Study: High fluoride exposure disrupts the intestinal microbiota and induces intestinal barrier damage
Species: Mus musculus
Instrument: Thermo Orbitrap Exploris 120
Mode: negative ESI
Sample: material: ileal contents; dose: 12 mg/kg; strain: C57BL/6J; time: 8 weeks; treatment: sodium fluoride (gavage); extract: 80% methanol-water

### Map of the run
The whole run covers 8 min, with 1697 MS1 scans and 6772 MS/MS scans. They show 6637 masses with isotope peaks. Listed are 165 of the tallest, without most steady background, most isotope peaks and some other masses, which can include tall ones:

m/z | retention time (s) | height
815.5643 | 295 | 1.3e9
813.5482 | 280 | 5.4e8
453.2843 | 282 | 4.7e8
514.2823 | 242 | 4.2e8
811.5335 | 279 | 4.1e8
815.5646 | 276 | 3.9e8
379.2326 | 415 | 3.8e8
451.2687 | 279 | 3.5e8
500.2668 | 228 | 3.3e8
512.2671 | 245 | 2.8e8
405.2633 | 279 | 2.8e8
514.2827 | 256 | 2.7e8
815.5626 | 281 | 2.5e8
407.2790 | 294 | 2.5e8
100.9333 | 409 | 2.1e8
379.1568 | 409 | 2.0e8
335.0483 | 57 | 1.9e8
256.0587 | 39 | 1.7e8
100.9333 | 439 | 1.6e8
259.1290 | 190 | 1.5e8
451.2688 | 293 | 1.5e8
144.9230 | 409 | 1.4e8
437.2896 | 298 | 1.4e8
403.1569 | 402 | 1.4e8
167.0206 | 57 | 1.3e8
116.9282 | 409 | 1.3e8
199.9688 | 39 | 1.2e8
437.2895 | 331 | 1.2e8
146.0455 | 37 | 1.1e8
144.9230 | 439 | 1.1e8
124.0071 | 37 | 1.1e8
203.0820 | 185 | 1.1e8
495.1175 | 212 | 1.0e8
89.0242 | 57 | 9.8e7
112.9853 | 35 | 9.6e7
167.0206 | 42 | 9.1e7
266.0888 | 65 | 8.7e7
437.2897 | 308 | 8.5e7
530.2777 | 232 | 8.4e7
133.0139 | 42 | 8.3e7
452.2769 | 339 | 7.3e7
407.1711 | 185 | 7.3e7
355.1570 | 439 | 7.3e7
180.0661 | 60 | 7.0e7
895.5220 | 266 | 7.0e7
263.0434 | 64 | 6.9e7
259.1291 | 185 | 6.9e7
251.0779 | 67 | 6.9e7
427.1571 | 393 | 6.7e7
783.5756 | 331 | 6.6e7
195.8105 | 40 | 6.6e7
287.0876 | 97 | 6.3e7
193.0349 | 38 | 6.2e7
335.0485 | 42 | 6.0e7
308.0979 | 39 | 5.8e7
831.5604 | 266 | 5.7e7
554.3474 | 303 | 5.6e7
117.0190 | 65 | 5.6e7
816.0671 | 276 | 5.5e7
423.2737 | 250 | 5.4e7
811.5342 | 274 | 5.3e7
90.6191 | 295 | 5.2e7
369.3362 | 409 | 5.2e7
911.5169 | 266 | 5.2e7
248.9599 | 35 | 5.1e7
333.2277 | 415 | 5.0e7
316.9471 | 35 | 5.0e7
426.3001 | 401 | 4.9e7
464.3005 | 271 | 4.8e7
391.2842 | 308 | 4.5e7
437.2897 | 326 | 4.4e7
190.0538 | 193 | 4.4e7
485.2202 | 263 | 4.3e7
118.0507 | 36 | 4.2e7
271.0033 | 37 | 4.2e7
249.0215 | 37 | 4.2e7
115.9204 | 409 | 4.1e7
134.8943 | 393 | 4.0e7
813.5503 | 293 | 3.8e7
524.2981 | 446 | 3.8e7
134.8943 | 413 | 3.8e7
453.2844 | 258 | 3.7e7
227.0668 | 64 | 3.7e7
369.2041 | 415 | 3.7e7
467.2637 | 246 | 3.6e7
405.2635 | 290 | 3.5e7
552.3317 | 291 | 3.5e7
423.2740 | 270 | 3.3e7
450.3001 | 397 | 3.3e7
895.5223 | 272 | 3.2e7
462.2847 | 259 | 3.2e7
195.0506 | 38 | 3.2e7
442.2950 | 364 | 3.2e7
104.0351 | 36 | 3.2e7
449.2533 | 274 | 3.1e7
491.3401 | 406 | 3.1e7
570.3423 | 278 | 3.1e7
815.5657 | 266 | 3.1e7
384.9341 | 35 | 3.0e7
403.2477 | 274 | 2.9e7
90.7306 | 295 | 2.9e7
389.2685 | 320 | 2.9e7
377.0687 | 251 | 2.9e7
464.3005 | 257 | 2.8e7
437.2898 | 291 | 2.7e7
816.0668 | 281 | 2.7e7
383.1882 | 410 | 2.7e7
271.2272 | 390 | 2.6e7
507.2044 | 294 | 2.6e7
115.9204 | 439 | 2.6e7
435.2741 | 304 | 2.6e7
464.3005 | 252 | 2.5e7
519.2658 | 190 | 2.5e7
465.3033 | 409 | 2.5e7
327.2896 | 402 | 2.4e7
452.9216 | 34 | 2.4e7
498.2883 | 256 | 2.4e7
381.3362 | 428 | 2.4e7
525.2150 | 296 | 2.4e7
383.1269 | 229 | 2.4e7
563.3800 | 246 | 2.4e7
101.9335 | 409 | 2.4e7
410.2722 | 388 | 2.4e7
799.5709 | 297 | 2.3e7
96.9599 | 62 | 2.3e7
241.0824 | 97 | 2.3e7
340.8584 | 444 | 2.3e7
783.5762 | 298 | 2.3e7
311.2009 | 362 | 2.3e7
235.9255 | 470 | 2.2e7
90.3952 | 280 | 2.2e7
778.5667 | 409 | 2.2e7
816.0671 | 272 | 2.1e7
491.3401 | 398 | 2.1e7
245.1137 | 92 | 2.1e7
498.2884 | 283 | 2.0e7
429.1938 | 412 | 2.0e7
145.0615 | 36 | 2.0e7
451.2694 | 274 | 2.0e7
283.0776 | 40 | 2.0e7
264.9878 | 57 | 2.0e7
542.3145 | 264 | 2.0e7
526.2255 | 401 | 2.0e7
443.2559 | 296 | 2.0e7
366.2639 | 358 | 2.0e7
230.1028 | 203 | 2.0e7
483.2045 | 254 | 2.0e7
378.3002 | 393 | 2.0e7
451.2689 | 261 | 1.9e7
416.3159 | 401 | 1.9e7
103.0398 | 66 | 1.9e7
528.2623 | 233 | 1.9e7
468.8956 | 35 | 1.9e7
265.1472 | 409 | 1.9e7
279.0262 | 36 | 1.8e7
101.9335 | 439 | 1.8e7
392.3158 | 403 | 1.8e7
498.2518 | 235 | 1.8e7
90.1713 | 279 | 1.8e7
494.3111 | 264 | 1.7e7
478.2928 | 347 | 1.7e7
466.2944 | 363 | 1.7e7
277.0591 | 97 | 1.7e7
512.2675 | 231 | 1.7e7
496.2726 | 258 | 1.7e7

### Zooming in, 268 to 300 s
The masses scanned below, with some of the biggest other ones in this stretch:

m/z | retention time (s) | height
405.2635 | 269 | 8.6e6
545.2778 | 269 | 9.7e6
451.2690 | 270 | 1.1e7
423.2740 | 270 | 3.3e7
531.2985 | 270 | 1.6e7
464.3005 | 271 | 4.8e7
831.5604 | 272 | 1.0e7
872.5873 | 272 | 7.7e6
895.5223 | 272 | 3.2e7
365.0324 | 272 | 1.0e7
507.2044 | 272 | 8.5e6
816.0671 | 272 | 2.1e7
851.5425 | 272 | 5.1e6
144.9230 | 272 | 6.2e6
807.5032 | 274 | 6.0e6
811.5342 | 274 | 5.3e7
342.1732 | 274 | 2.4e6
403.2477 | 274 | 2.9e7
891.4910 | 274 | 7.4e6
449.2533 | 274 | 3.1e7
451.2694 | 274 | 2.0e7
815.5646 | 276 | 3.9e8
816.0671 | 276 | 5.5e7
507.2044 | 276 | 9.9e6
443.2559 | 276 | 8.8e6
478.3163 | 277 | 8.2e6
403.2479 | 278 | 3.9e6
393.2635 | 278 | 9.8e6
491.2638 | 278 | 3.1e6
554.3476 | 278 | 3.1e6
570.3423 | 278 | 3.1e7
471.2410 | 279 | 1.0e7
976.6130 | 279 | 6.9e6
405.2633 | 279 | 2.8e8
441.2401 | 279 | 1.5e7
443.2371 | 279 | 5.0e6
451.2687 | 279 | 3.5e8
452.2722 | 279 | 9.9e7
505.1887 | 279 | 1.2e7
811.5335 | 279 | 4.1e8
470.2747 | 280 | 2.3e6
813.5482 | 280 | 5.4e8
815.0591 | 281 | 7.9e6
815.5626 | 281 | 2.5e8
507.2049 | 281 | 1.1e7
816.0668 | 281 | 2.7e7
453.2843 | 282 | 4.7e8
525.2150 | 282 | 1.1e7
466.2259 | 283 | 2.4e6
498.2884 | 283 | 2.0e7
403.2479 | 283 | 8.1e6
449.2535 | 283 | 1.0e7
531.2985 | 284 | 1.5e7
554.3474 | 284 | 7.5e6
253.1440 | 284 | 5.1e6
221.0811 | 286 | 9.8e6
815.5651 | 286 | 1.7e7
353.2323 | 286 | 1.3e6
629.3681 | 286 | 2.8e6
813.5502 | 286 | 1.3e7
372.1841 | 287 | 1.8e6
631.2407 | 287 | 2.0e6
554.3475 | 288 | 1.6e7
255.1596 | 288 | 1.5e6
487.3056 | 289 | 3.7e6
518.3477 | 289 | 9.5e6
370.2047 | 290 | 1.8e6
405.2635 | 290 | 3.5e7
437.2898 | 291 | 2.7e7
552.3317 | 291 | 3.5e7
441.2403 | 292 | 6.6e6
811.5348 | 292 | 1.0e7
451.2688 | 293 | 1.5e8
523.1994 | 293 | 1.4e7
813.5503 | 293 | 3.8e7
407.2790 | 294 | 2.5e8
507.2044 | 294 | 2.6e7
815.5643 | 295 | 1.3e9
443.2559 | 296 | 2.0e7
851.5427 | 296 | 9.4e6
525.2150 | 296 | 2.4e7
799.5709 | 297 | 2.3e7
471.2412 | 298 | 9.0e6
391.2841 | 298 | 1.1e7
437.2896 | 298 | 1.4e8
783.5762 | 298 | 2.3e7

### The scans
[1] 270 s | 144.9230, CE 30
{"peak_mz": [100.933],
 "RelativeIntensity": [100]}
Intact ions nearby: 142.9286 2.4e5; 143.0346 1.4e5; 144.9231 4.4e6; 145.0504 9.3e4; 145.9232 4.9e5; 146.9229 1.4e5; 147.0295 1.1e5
Likely inorganic or metal-containing ion. This scan alone may not settle the call. Estimated probability 0.78.

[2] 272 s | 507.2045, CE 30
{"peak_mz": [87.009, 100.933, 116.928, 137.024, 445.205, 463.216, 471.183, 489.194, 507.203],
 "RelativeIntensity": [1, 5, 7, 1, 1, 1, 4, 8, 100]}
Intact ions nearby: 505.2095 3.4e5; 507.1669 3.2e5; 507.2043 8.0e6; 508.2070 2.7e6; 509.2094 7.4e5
Losses from the precursor: H2O to 489.194, 2 H2O to 471.183, CO2 to 463.216. Formula: undetermined. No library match.

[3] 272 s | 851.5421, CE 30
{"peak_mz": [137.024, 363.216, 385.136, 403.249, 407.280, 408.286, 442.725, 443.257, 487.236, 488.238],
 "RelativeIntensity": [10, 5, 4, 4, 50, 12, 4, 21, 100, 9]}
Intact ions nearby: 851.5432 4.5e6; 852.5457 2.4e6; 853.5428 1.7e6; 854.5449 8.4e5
Ion formula C48H80ClO10-; adduct and structure open. This ion alone may not settle the call.

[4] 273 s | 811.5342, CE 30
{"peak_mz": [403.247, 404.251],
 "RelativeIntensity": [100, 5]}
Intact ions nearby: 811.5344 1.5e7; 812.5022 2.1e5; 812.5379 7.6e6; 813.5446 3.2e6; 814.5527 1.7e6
Ion formula C48H75O10-; adduct and structure open. This scan alone may not settle the call.

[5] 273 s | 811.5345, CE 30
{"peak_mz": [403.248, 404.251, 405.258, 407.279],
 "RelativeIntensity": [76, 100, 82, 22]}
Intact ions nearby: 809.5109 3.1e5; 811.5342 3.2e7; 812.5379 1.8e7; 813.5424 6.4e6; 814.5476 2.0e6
Ion formula probably C48H75O10-. Estimated probability 0.89. Class: Steroids and steroid derivatives.
Peak assignments:
403.248: C24H35O5-
404.251: C31H32-•
405.258: C31H33-
407.279: C24H39O5-

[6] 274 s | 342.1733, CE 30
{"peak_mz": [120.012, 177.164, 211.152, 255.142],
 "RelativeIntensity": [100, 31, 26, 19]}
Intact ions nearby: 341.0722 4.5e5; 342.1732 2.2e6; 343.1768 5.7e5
Formula candidates: C17H28NO4S-, score 0.80. The first would be C17H29NO4S as [M-H]-. Assuming C17H28NO4S-: assigned ions: 255.142 C14H23O2S-, 211.152 C13H23S-, 177.164 C13H21-, 120.012 C3H6NO2S-. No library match.

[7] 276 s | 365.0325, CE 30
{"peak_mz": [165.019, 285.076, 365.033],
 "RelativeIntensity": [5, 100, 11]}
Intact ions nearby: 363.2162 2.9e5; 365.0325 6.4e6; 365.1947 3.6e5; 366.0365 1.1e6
Likely formula C16H14O8S ([M-H]-, ion C16H13O8S-). Estimated probability 0.80.
Peak assignments:
165.019: C8H5O4-
285.076: C16H13O5- (loss of SO3)
365.033: C16H13O8S- (precursor)

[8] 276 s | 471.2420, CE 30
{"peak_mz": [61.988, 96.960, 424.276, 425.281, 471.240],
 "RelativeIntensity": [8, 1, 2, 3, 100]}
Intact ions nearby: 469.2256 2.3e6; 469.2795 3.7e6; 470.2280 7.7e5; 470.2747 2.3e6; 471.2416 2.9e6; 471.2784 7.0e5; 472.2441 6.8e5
Ion formula probably C24H39O7S-.

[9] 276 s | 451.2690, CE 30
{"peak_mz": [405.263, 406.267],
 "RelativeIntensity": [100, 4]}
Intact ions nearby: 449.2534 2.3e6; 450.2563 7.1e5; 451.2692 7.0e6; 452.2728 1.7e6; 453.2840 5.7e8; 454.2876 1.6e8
Ion formula C25H39O7-; adduct and structure open. Estimated probability 1.00. Class: Steroids and steroid derivatives.
Peak assignments:
405.263: C24H37O5- (loss of CH2O2)

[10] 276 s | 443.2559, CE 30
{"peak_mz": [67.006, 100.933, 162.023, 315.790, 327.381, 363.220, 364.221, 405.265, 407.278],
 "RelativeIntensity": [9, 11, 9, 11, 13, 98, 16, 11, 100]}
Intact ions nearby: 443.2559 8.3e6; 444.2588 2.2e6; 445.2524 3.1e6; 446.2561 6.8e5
Ion formula C24H40ClO5-; adduct and structure open. Some main peaks are unassigned, so the spectrum may be mixed.

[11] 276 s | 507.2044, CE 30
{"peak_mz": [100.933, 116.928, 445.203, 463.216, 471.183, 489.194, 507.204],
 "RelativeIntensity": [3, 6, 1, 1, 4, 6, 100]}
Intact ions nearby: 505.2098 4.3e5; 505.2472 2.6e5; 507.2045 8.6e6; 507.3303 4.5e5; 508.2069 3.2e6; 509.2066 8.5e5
Losses from the precursor: H2O to 489.194, 2 H2O to 471.183. Formula: undetermined. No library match.

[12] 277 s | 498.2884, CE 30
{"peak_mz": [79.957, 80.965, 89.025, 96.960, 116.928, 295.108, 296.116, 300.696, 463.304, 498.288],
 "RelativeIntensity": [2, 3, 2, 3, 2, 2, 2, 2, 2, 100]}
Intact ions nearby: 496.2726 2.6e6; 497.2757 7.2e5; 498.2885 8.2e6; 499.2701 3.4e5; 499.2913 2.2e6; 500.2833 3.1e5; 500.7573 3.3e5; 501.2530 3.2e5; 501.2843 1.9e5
Ion formula probably C26H44NO6S-. This scan alone may not settle the call. Estimated probability 0.87.
Peak assignments:
80.965: HO3S-
89.025: C3H5O3-
96.960: HO4S-
498.288: C26H44NO6S- (precursor)

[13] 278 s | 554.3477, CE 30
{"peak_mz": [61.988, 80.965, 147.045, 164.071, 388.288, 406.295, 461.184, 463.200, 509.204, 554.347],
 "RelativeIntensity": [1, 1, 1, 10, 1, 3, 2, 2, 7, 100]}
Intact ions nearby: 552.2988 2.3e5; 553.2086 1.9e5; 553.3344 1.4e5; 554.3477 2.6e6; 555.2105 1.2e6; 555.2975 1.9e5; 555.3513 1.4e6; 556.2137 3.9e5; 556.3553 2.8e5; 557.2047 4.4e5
Ion formula C33H48NO6-; adduct and structure open. Estimated probability 1.00. Class: Steroids and steroid derivatives.
Peak assignments:
147.045: C9H7O2-
164.071: C9H10NO2-
406.295: C24H40NO4- (loss of C9H8O2)
554.347: C33H48NO6- (precursor)

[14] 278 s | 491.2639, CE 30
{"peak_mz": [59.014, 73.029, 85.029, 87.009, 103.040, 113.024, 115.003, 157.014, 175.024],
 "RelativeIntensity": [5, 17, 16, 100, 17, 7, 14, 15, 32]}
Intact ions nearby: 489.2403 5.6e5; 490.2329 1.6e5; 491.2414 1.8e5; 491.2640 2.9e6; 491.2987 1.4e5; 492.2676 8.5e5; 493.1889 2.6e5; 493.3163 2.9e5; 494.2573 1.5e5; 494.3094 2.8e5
The ion is best explained as C27H39O8-.
Peak assignments:
59.014: C2H3O2-
73.029: C3H5O2-
85.029: C4H5O2-
87.009: C3H3O3-
103.040: C4H7O3-
113.024: C5H5O3-
115.003: C4H3O4-
157.014: C6H5O5-
175.024: C6H7O6-

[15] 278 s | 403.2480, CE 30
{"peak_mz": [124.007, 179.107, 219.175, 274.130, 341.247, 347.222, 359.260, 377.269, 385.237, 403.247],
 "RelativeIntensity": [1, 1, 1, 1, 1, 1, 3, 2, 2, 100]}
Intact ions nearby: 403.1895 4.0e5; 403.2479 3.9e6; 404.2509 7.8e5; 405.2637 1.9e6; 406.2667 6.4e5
Likely formula C24H36O5 ([M-H]-, ion C24H35O5-).

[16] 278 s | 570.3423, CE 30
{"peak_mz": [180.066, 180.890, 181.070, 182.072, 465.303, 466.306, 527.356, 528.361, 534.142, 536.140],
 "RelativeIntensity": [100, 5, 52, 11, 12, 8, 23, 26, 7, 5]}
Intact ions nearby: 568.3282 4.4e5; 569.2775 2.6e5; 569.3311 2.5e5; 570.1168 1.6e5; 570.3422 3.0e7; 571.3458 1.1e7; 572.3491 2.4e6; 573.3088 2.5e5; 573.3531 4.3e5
[M-H]- of C33H49NO7: Tyr-CA, CC(CCC(=O)NC(Cc1ccc(O)cc1)C(=O)O)C1CCC2C3C(O)CC4CC(O)CCC4(C)C3CC(O)C12C, or an isomer much like it.

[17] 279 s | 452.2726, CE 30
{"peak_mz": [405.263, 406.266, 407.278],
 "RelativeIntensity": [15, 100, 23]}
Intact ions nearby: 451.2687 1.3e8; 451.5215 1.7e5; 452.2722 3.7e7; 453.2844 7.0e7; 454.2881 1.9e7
Ion formula C25H39O7-; adduct and structure open. The selected precursor is its M+1 isotope peak.

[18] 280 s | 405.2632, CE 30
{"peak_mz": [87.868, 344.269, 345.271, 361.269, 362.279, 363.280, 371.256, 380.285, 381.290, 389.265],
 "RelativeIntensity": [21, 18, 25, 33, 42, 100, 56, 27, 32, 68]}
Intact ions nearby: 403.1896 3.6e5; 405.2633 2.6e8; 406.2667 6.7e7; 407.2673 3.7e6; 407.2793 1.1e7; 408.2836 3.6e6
Ion formula C24H37O5-; adduct and structure open. This scan alone may not settle the call. Some main peaks are unassigned, so the spectrum may be mixed.

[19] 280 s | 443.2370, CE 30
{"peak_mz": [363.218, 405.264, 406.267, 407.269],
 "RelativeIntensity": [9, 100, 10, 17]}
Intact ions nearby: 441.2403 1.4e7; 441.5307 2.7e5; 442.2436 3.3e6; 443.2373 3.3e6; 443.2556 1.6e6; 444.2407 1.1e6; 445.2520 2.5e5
Ion formula probably C24H38ClO5-. The selected precursor is its M+2 isotope peak. Estimated probability 0.76.

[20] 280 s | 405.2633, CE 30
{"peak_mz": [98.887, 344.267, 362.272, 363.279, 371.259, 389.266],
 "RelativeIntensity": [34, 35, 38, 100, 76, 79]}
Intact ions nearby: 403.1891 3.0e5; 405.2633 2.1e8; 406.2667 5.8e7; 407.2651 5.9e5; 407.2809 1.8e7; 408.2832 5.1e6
Ion formula C24H37O5-; adduct and structure open. This scan alone may not settle the call. Some main peaks are unassigned, so the spectrum may be mixed.

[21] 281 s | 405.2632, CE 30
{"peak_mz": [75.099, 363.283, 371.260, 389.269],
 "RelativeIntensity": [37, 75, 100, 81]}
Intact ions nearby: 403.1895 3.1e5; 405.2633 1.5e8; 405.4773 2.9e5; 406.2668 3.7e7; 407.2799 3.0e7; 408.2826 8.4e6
Ion formula probably C24H37O5-.

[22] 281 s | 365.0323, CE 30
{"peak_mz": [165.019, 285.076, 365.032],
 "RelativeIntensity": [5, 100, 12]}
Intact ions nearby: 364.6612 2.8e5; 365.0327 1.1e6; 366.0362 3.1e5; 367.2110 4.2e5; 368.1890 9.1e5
Likely formula C16H14O8S ([M-H]-, ion C16H13O8S-). Estimated probability 0.80.
Peak assignments:
165.019: C8H5O4-
285.076: C16H13O5- (loss of SO3)
365.032: C16H13O8S- (precursor)

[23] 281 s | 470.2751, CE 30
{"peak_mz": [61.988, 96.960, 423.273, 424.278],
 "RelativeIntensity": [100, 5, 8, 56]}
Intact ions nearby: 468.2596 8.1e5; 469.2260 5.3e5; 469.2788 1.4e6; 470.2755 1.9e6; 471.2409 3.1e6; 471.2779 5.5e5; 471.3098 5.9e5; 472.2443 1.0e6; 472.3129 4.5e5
Ion formula probably C24H40NO8-. This scan alone may not settle the call. Estimated probability 0.79.

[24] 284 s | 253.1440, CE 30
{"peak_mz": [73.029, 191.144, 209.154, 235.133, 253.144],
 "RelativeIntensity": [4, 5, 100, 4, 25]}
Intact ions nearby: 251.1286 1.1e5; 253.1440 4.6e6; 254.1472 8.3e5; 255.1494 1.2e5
Likely formula C14H22O4 ([M-H]-, ion C14H21O4-). Estimated probability 0.99.
Possible structures for C14H22O4 [M-H]- (probability):
6-methyl-2-(4-methylpent-3-enyl)hept-2-enedioic acid, CC(C)=CCCC(=CCCC(C)C(=O)O)C(=O)O: 0.09
CC(=CCCC(C)C(=O)O)CCC=C(C)C(=O)O (in silico): 0.09
2,4,7,9-tetramethyldeca-2,8-dienedioic acid, CC(=CC(C)CCC(C)C=C(C)C(=O)O)C(=O)O: 0.04
something else: 0.78
Peak assignments:
73.029: C3H5O2- (loss of C11H16O2)
191.144: C13H19O- (loss of CH2O3)
209.154: C13H21O2- (loss of CO2)
235.133: C14H19O3- (loss of H2O)
253.144: C14H21O4- (precursor)

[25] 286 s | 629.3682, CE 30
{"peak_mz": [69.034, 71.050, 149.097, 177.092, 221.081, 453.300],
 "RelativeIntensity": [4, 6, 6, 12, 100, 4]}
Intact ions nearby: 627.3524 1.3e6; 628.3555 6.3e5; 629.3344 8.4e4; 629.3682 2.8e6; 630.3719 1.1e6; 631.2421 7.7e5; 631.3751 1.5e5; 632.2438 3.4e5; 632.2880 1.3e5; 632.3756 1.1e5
Ion C36H53O9-; neutral C36H54O9, RDBE 10; structure open.
Peak assignments:
69.034: C4H5O-
71.050: C4H7O-
149.097: C10H13O-
177.092: C11H13O2-
221.081: C12H13O4-
453.300: C29H41O4- (loss of C7H12O5)

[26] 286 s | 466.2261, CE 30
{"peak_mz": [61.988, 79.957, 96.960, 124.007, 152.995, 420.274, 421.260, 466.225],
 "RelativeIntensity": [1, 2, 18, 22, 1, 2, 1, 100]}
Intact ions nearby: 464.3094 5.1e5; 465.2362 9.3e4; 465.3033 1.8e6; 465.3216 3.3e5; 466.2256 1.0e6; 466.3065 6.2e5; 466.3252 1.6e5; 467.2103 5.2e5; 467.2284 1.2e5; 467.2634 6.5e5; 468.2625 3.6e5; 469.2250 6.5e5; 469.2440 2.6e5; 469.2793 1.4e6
Formula candidates: C24H36NO6S-, score 0.22. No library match.

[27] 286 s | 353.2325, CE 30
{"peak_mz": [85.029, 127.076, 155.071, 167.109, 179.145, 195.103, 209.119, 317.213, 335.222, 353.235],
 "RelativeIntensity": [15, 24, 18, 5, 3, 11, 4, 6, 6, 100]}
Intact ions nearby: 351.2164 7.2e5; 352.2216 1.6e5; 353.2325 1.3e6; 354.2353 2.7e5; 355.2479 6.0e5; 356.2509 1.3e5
Losses from the precursor: H2O to 335.222. Formula candidates: C20H33O5-, score 0.96. The first would be C20H34O5 as [M-H]-. Assuming C20H33O5-: fragment formulas: 335.222 C20H31O4-, 195.103 C11H15O3-, 179.145 C12H19O-, 155.071 C8H11O3-, 127.076 C7H11O2-, 85.029 C4H5O2-. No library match.

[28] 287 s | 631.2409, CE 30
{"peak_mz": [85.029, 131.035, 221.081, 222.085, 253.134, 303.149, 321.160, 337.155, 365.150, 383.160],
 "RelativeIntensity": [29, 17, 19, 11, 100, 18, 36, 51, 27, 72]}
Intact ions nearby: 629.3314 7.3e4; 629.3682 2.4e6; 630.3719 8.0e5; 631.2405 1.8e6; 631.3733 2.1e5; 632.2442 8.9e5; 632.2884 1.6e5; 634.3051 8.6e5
Formula: undetermined. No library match.

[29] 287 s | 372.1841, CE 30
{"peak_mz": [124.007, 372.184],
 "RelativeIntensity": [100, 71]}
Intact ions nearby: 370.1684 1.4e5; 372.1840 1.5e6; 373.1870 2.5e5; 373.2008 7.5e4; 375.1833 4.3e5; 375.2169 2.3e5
Ion formula probably C18H30NO5S-. Estimated probability 0.74.
Peak assignments:
124.007: C2H6NO3S-
372.184: C18H30NO5S- (precursor)

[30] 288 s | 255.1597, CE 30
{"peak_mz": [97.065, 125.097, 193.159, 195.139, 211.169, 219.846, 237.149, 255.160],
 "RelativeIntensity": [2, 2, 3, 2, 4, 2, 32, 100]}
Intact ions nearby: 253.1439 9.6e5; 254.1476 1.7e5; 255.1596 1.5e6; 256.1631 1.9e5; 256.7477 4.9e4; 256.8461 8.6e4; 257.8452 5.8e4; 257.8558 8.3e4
Ion formula C14H23O4-; adduct and structure open. Estimated probability 1.00. Class: Fatty Acyls.
Peak assignments:
97.065: C6H9O- (loss of C8H14O3)
125.097: C8H13O- (loss of C6H10O3)
193.159: C13H21O- (loss of CH2O3)
195.139: C12H19O2- (loss of C2H4O2)
211.169: C13H23O2- (loss of CO2)
237.149: C14H21O3- (loss of H2O)
255.160: C14H23O4- (precursor)

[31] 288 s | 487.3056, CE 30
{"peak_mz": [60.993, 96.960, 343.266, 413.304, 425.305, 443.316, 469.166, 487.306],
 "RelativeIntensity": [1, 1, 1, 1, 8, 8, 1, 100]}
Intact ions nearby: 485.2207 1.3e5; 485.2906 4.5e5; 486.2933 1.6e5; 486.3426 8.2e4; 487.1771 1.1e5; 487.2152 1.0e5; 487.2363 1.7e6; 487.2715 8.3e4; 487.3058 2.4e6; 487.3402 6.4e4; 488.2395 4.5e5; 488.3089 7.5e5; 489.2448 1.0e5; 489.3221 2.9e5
Likely formula C29H44O6 ([M-H]-, ion C29H43O6-). Estimated probability 0.98.
Peak assignments:
60.993: CHO3-
425.305: C28H41O3- (loss of CH2O3)
443.316: C28H43O4- (loss of CO2)
487.306: C29H43O6- (precursor)

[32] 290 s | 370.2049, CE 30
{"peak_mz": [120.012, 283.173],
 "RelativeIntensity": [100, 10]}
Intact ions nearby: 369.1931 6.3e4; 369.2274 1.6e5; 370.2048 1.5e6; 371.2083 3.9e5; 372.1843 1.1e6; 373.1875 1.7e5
Ion formula C19H32NO4S-; adduct and structure open. Estimated probability 0.91.
Peak assignments:
120.012: C3H6NO2S-
283.173: C16H27O2S- (loss of C3H5NO2)

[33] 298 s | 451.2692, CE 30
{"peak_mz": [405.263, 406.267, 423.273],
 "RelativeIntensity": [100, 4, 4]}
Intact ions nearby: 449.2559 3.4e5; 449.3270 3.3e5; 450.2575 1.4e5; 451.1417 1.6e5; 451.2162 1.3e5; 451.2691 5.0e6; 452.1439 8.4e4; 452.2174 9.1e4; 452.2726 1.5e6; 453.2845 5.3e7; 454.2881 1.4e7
Ion formula C25H39O7-; adduct and structure open. Estimated probability 1.00. Class: Steroids and steroid derivatives.
Peak assignments:
405.263: C24H37O5- (loss of CH2O2)
423.273: C24H39O6- (loss of CO)

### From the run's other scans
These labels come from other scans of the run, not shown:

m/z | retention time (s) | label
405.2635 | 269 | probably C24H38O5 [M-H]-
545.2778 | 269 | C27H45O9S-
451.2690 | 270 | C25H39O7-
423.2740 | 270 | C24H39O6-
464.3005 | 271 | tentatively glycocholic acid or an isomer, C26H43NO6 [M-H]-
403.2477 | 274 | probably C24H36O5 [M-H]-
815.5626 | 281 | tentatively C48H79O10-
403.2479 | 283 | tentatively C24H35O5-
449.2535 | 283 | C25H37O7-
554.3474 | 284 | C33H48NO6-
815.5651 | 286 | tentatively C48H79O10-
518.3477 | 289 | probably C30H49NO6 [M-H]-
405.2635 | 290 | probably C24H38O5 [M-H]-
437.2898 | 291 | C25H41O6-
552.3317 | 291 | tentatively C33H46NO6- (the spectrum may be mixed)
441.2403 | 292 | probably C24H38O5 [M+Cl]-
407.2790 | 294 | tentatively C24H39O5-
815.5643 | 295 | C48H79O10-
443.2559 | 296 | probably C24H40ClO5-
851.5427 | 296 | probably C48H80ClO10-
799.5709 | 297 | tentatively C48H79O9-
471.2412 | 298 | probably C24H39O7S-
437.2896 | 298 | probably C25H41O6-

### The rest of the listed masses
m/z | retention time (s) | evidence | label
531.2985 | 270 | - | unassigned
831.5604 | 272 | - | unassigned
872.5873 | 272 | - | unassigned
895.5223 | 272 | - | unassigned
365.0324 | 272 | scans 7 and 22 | probably C16H14O8S [M-H]-
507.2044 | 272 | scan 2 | unassigned
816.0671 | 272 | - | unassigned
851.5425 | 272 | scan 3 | probably C48H80ClO10-
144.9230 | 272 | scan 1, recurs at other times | probably an inorganic or metal-containing ion (perhaps background, or a peak's tail)
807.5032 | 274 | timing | probably [2M-H]- of the molecule that gives 403.2477 (C24H36O5)
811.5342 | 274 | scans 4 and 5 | probably C48H75O10-
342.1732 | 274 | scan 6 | unassigned
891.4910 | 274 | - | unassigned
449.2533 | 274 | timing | probably [M+HCOO]- of the molecule that gives 403.2477 (C24H36O5)
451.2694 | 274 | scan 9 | C25H39O7-
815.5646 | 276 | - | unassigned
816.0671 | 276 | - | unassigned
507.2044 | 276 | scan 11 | unassigned
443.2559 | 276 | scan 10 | probably C24H40ClO5- (the spectrum may be mixed)
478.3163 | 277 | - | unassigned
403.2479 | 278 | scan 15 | probably C24H36O5 [M-H]-
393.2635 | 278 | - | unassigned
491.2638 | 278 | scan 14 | C27H39O8-
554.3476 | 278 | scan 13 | C33H48NO6-
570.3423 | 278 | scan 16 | likely Tyr-CA or an isomer, C33H49NO7 [M-H]-
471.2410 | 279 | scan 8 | tentatively C24H39O7S-
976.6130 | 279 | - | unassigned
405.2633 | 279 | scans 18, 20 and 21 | probably C24H37O5- (the spectrum may be mixed), which with 451.2687, 441.2401 and 811.5335 fits [M-H]- of C24H38O5
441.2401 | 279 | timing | probably [M+Cl]- of the molecule that gives 405.2633 (C24H38O5)
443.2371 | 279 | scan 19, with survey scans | probably an isotope peak of 441.2401
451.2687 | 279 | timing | probably [M+HCOO]- of the molecule that gives 405.2633 (C24H38O5)
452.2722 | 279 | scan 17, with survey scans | probably an isotope peak of 451.2687
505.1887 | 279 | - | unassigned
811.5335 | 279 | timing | probably [2M-H]- of the molecule that gives 405.2633 (C24H38O5)
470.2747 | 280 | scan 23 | tentatively C24H40NO8-
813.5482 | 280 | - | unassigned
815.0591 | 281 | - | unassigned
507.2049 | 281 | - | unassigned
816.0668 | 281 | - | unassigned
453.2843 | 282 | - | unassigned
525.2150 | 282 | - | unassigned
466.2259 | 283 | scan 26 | unassigned
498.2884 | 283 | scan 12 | tentatively C26H44NO6S-
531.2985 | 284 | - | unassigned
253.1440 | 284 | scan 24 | probably C14H22O4 [M-H]-
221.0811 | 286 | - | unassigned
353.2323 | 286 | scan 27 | unassigned
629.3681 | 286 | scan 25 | C36H53O9-
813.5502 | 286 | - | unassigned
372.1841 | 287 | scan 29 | tentatively C18H30NO5S-
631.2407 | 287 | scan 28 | unassigned
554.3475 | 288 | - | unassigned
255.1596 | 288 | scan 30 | C14H23O4-
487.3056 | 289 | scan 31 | probably C29H44O6 [M-H]-
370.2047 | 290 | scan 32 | C19H32NO4S-
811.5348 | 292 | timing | probably [2M-H]- of the molecule that gives 441.2403 (C24H38O5)
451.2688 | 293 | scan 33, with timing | probably [M+HCOO]- of the molecule that gives 441.2403 (C24H38O5)
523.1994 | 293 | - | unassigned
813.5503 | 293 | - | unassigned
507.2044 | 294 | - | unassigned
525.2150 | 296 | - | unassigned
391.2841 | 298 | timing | probably [M-H]- of the molecule that gives 437.2896 (C24H40O4)
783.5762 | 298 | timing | probably [2M-H]- of the molecule that gives 437.2896 (C24H40O4)

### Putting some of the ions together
- At 274 s, 3 masses probably come from one molecule, C24H36O5: 403.2477 [M-H]-, 449.2533 [M+HCOO]- and 807.5032 [2M-H]-.
- At 279 s, 4 masses probably come from one molecule, C24H38O5: 405.2633 [M-H]-, 451.2687 [M+HCOO]-, 441.2401 [M+Cl]- and 811.5335 [2M-H]-.
- At 292 s, 3 masses probably come from one molecule, C24H38O5: 441.2403 [M+Cl]-, 451.2688 [M+HCOO]- and 811.5348 [2M-H]-.
- At 298 s, 3 masses probably come from one molecule, C24H40O4: 437.2896 [M+HCOO]-, 391.2841 [M-H]- and 783.5762 [2M-H]-.